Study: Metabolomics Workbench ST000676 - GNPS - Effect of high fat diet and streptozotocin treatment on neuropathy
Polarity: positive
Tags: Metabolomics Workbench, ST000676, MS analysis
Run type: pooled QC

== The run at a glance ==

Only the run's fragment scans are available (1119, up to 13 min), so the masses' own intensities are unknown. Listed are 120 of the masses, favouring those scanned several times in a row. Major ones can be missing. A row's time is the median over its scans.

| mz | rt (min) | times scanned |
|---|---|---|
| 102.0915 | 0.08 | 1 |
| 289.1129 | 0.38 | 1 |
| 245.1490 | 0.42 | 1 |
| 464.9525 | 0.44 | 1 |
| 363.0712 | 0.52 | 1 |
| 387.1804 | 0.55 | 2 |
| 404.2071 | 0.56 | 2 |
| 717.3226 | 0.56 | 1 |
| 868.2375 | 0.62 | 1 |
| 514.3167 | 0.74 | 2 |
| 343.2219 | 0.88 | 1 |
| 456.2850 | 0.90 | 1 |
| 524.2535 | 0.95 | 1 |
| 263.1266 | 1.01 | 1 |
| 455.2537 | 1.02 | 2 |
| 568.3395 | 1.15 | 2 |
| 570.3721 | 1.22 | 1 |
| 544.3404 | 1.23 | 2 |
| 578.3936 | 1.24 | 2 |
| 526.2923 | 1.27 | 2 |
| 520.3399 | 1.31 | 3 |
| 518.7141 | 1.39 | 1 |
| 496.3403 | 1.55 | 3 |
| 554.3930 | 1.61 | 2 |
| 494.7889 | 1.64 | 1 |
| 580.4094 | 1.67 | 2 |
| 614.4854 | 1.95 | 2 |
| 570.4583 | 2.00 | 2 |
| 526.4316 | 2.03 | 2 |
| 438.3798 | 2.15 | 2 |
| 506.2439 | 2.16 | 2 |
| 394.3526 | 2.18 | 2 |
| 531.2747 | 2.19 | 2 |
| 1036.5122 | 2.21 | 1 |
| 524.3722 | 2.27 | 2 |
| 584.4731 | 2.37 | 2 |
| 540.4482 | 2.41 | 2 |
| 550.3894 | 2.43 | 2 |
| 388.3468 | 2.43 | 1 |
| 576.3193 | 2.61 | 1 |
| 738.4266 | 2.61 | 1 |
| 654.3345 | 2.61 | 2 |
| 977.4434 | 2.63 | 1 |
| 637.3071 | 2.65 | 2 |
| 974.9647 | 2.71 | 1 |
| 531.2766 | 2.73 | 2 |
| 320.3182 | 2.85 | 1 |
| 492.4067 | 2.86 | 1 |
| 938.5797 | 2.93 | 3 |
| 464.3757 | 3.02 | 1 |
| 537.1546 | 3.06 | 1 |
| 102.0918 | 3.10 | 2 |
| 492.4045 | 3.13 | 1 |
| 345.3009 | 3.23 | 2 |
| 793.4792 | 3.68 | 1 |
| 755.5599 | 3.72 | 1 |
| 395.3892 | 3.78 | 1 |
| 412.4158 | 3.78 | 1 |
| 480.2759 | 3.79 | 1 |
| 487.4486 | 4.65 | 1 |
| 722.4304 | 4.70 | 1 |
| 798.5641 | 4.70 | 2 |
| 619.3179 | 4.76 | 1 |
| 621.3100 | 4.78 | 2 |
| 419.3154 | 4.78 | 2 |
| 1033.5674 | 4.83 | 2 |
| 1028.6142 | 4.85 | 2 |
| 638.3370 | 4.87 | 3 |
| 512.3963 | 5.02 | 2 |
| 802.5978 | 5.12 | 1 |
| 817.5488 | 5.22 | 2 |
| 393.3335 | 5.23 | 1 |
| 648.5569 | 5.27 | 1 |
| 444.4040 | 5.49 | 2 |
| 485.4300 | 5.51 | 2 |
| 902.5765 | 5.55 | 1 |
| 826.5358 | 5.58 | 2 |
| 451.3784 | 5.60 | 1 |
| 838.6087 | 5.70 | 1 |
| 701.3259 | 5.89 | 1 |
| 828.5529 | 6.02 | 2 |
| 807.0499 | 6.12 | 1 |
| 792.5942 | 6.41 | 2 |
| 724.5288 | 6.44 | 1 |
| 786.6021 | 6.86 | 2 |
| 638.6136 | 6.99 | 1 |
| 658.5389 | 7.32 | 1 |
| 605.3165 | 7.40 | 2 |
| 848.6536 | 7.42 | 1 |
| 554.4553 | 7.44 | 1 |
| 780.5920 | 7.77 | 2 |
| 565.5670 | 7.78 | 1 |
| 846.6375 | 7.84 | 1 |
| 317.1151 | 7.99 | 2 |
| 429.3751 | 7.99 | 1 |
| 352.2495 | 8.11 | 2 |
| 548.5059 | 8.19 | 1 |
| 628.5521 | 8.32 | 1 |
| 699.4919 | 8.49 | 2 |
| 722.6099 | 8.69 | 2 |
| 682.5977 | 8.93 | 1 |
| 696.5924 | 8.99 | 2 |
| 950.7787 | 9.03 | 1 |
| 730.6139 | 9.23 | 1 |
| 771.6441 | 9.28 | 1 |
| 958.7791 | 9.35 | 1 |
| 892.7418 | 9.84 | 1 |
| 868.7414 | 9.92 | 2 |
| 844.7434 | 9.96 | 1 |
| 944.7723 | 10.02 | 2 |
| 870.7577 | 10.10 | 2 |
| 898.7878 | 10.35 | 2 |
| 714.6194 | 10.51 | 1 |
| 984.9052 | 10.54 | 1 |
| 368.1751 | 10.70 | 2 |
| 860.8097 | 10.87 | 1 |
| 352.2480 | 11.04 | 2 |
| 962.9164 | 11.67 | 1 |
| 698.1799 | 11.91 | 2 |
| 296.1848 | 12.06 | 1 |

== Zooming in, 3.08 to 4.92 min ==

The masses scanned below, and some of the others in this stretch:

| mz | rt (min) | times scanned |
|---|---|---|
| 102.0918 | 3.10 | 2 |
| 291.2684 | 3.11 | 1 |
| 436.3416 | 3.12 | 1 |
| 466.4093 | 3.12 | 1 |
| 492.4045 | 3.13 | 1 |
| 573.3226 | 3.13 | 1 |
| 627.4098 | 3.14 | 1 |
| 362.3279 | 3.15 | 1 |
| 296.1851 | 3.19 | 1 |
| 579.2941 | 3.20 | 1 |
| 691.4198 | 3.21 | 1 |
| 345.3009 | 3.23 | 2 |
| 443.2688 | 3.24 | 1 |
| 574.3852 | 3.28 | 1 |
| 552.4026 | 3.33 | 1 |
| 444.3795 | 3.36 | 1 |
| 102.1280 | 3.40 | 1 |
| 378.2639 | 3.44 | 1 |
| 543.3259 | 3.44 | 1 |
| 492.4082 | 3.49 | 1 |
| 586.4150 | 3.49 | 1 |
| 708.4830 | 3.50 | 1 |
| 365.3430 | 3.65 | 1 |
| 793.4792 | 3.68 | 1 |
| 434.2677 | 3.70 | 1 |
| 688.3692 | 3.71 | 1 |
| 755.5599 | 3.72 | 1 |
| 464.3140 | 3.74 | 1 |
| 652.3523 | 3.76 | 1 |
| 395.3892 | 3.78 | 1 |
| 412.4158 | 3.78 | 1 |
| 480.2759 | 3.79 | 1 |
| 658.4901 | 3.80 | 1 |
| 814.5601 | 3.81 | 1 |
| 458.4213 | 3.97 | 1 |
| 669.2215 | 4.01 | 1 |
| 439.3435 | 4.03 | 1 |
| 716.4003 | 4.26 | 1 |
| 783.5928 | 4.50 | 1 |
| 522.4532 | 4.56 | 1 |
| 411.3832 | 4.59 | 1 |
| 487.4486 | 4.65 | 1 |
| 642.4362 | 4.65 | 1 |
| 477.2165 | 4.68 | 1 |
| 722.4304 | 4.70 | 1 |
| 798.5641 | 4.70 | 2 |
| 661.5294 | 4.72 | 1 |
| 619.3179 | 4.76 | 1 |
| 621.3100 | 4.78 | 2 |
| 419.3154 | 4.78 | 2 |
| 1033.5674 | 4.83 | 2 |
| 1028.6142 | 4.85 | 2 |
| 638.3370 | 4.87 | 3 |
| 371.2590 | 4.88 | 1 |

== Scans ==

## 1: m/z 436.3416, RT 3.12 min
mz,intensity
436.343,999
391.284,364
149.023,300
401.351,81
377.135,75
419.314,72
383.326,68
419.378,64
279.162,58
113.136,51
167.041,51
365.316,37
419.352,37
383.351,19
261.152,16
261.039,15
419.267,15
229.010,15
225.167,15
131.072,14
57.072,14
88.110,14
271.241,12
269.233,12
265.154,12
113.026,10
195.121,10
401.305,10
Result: Best ion formula, uncertain: C26H46NO4+.
Assigned peaks: 149.023: C8H5O3+; 391.284: C24H39O4+ (loss of C2H7N); 419.314: C26H43O4+ (loss of NH3); 436.343: C26H46NO4+ (precursor)

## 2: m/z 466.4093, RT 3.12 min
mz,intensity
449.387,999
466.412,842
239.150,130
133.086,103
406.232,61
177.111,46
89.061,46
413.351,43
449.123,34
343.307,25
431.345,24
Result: Ion C25H56NO6+, likely [M+NH4]+ of C25H52O6; structure open. This scan alone may not settle the call.
Assigned peaks: 239.150: C10H23O6+; 449.387: C25H53O6+ (loss of NH3); 466.412: C25H56NO6+ (precursor)
Candidates for C25H52O6 [M+NH4]+, with the chance of each: CCCCCCCCCCCCCCCOCCOCCOCCOCCOCCO, p=48%; none of these, p=52%

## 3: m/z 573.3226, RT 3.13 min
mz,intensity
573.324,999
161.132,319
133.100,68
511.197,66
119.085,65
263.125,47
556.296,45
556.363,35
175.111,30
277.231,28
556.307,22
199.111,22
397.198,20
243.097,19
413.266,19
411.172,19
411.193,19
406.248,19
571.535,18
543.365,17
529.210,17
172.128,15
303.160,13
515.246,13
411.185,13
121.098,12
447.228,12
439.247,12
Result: Neutral losses: NH3 to 556.296. By mass alone: 161.132 C12H17+.

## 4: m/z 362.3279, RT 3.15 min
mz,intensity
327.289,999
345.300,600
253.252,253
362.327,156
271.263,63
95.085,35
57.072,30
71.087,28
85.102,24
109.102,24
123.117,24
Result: Probably MG 17:0, C20H40O4, as [M+NH4]+.
Assigned peaks: 253.252: C17H33O+; 271.263: C17H35O2+ (loss of C3H9NO2); 327.289: C20H39O3+ (loss of H2O + NH3); 345.300: C20H41O4+ (loss of NH3); 362.327: C20H44NO4+ (precursor)

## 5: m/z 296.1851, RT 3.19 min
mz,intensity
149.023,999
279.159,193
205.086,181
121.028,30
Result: Tentatively Dibutyl phthalate, CCCCOC(=O)c1ccccc1C(=O)OCCCC or a related isomer (C16H22O4, [M+NH4]+). Likely class: Benzene and substituted derivatives.
Assigned peaks: 149.023: C8H5O3+; 279.159: C16H23O4+ (loss of NH3)

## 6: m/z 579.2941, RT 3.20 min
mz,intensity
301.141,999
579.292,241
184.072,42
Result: Comes out with scan 5, and together they fit one molecule, C16H22O4, as [M+NH4]+ there and [2M+Na]+ here. So this ion is probably C32H44NaO8+.
Assigned peaks: 301.141: C16H22NaO4+; 579.292: C32H44NaO8+ (precursor)

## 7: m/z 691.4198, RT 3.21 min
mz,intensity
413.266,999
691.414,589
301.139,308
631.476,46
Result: Best ion formula, uncertain: C40H60NaO8+.

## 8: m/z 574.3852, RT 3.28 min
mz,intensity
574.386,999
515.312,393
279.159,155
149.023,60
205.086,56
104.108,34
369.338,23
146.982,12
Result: Ion C28H58NNaO7P+, likely [M+Na]+ of C28H58NO7P; structure open.
Assigned peaks: 104.108: C5H14NO+; 149.023: C8H5O3+; 205.086: C12H13O3+; 279.159: C16H23O4+; 369.338: C23H45O3+; 515.312: C25H49NaO7P+ (loss of C3H9N); 574.386: C28H58NNaO7P+ (precursor)

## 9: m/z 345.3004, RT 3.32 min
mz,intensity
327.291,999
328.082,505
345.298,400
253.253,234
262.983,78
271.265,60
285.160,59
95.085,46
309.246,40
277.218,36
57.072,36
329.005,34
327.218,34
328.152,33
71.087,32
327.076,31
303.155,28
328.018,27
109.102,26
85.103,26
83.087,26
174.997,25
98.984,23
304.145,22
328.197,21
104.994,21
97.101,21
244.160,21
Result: Tentatively the lipid MG 17:0 (C20H40O4, [M+H]+).
Assigned peaks: 95.085: C7H11+; 253.253: C17H33O+ (loss of C3H8O3); 271.265: C17H35O2+ (loss of C3H6O2); 327.291: C20H39O3+ (loss of H2O); 345.298: C20H41O4+ (precursor)

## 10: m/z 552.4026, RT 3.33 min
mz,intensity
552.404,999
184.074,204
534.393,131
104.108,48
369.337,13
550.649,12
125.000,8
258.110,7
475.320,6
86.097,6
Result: Elutes with scan 8, and the two masses fit one molecule, C28H58NO7P, as [M+Na]+ there and [M+H]+ here. lysophosphatidylcholine; LPC 20:0; C28H58NO7P; [M+H]+.
Assigned peaks: 104.108: C5H14NO+; 184.074: C5H15NO4P+; 369.337: C23H45O3+ (loss of C5H14NO4P); 534.393: C28H57NO6P+ (loss of H2O); 552.404: C28H59NO7P+ (precursor)

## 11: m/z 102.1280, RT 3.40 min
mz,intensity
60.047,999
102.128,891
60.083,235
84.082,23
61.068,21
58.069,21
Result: Best ion formula, uncertain: C6H16N+.

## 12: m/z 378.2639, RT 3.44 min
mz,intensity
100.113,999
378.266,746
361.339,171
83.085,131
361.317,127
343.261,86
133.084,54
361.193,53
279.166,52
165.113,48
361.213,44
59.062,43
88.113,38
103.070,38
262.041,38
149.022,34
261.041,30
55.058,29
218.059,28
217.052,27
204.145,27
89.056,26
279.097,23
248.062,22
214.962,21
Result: Best ion formula, uncertain: C22H36NO4+.
Assigned peaks: 83.085: C6H11+; 100.113: C6H14N+; 378.266: C22H36NO4+ (precursor)

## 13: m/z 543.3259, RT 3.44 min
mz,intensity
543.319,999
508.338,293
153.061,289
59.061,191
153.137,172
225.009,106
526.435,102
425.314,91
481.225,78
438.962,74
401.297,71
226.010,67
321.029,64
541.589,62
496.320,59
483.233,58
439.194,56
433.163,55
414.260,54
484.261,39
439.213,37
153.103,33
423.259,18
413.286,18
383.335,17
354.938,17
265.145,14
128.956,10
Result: By mass alone: 153.103 C8H13N2O+, 59.061 C2H7N2+.

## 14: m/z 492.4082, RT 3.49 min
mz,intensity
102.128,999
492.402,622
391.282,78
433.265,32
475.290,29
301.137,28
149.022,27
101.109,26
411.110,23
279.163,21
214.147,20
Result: Best ion formula, uncertain: C30H54NO4+.
Assigned peaks: 391.282: C24H39O4+ (loss of C6H15N); 492.402: C30H54NO4+ (precursor)

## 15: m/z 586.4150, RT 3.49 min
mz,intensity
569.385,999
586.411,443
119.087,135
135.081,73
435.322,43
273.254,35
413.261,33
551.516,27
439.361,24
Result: Neutral losses: NH3 to 569.385. By mass alone: 135.081 C9H11O+.

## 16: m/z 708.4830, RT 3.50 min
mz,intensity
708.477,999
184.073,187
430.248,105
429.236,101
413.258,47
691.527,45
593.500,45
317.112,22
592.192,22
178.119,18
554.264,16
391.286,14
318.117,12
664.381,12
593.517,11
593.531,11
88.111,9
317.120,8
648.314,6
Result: Probably PS 30:0, C36H70NO10P, as [M+H]+.
Assigned peaks: 184.073: C5H15NO4P+; 430.248: C22H39O6P+•; 708.477: C36H71NO10P+ (precursor)

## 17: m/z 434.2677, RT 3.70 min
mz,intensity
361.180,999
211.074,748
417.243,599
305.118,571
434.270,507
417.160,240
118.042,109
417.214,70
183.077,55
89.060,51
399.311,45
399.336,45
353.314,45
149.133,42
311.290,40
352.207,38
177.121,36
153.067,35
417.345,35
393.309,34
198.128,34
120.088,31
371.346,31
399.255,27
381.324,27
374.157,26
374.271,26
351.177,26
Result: By mass alone: 89.060 C4H9O2+. Ranked ion formulas (unconfirmed): C28H36NO3+ 0.38.

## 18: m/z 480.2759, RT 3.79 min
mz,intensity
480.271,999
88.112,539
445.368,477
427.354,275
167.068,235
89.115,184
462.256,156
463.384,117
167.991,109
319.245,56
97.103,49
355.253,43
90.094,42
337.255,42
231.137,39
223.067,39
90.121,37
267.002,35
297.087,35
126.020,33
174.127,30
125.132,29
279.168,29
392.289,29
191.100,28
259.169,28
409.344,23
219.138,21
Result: By mass alone: 125.132 C9H17+, 88.112 C5H14N+.

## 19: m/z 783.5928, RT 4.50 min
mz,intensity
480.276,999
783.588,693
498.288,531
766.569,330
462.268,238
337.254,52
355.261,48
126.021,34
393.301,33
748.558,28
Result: Ion C44H83N2O7S+, likely [M+NH4]+ of C44H79NO7S; structure open.

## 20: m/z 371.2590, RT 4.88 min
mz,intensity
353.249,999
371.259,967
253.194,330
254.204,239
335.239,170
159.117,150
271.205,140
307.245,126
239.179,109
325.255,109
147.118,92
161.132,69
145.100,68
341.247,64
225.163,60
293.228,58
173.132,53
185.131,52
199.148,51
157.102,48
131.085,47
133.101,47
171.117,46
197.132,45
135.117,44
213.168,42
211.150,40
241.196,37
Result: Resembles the [M+H-2H2O]+ spectrum of a known compound (CC(CCC(=O)O)C1C(O)CC2C3C(O)CC4CC(O)CCC4(C)C3CCC21C, m/z 373.2737); the precursor differs by -H2. Ion formula C24H35O3+. Treat the relationship as a lead only.
Assigned peaks: 131.085: C10H11+; 133.101: C10H13+; 135.117: C10H15+; 147.118: C11H15+; 157.102: C12H13+; 159.117: C12H15+; 161.132: C12H17+; 171.117: C13H15+; 173.132: C13H17+ (loss of C11H18O3); 197.132: C15H17+ (loss of C9H18O3); 199.148: C15H19+ (loss of C9H16O3); 225.163: C17H21+ (loss of C7H14O3); 239.179: C18H23+ (loss of C6H12O3); 241.196: C18H25+ (loss of C6H10O3); 253.194: C19H25+ (loss of C5H10O3); 254.204: C19H26+•; 335.239: C24H31O+ (loss of 2 H2O); 353.249: C24H33O2+ (loss of H2O); 371.259: C24H35O3+ (precursor)

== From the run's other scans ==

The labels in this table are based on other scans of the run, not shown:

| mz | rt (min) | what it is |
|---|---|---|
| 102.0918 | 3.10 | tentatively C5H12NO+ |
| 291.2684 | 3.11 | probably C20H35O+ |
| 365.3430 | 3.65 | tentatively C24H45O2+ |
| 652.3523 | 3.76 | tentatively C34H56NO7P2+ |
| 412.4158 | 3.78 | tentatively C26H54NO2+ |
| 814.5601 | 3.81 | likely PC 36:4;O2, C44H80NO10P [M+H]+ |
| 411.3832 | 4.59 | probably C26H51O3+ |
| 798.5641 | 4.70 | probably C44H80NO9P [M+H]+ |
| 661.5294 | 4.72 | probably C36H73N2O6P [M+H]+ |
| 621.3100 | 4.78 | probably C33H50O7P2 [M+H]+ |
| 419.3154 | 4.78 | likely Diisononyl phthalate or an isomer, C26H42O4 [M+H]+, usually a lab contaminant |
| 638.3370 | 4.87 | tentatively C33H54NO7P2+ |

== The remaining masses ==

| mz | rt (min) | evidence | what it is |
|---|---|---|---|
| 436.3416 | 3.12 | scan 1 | tentatively C26H46NO4+ |
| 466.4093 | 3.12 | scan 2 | probably C25H52O6 [M+NH4]+ |
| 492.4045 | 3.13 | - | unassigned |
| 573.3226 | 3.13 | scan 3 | unassigned |
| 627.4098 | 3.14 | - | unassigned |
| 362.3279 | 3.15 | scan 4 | likely MG 17:0, C20H40O4 [M+NH4]+ |
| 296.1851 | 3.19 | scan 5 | tentatively Dibutyl phthalate or an isomer, C16H22O4 [M+NH4]+, usually a lab contaminant |
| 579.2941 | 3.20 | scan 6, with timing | probably [2M+Na]+ of the molecule that gives 296.1851 (tentatively Dibutyl phthalate or an isomer), usually a lab contaminant |
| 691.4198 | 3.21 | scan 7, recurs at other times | tentatively C40H60NaO8+ (perhaps background, or a peak's tail) |
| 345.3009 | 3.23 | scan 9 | tentatively MG 17:0, C20H40O4 [M+H]+ |
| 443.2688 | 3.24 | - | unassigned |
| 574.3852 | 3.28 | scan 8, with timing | probably [M+Na]+ of the molecule that gives 552.4026 (LPC 20:0) |
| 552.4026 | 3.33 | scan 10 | LPC 20:0, C28H58NO7P [M+H]+ |
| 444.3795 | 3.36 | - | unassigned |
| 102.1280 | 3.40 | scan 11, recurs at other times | tentatively C6H16N+ (perhaps background, or a peak's tail) |
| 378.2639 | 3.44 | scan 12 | tentatively C22H36NO4+ |
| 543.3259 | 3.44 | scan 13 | unassigned |
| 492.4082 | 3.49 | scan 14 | tentatively C30H54NO4+ |
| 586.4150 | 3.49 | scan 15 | unassigned |
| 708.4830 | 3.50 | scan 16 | likely PS 30:0, C36H70NO10P [M+H]+ |
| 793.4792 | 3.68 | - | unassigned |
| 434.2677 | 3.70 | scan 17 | unassigned |
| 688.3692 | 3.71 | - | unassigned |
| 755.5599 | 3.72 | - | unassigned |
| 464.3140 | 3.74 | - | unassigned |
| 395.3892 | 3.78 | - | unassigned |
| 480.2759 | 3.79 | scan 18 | unassigned |
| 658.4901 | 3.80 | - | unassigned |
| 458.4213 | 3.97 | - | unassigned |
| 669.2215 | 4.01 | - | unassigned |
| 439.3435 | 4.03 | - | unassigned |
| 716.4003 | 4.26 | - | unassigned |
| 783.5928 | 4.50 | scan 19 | probably C44H79NO7S [M+NH4]+ |
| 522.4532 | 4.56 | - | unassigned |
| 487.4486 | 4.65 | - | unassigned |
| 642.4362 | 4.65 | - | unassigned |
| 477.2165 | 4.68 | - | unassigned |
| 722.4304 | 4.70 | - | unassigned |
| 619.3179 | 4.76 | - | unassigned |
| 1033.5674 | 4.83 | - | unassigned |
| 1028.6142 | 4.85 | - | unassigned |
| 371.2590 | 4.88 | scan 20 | C24H35O3+ |

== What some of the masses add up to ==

- At 3.19 min, 2 masses probably come from one molecule, tentatively Dibutyl phthalate or an isomer (C16H22O4), usually a lab contaminant: 296.1851 [M+NH4]+ and 579.2941 [2M+Na]+.
- At 3.33 min, 2 masses probably come from one molecule, LPC 20:0 (C28H58NO7P): 552.4026 [M+H]+ and 574.3852 [M+Na]+.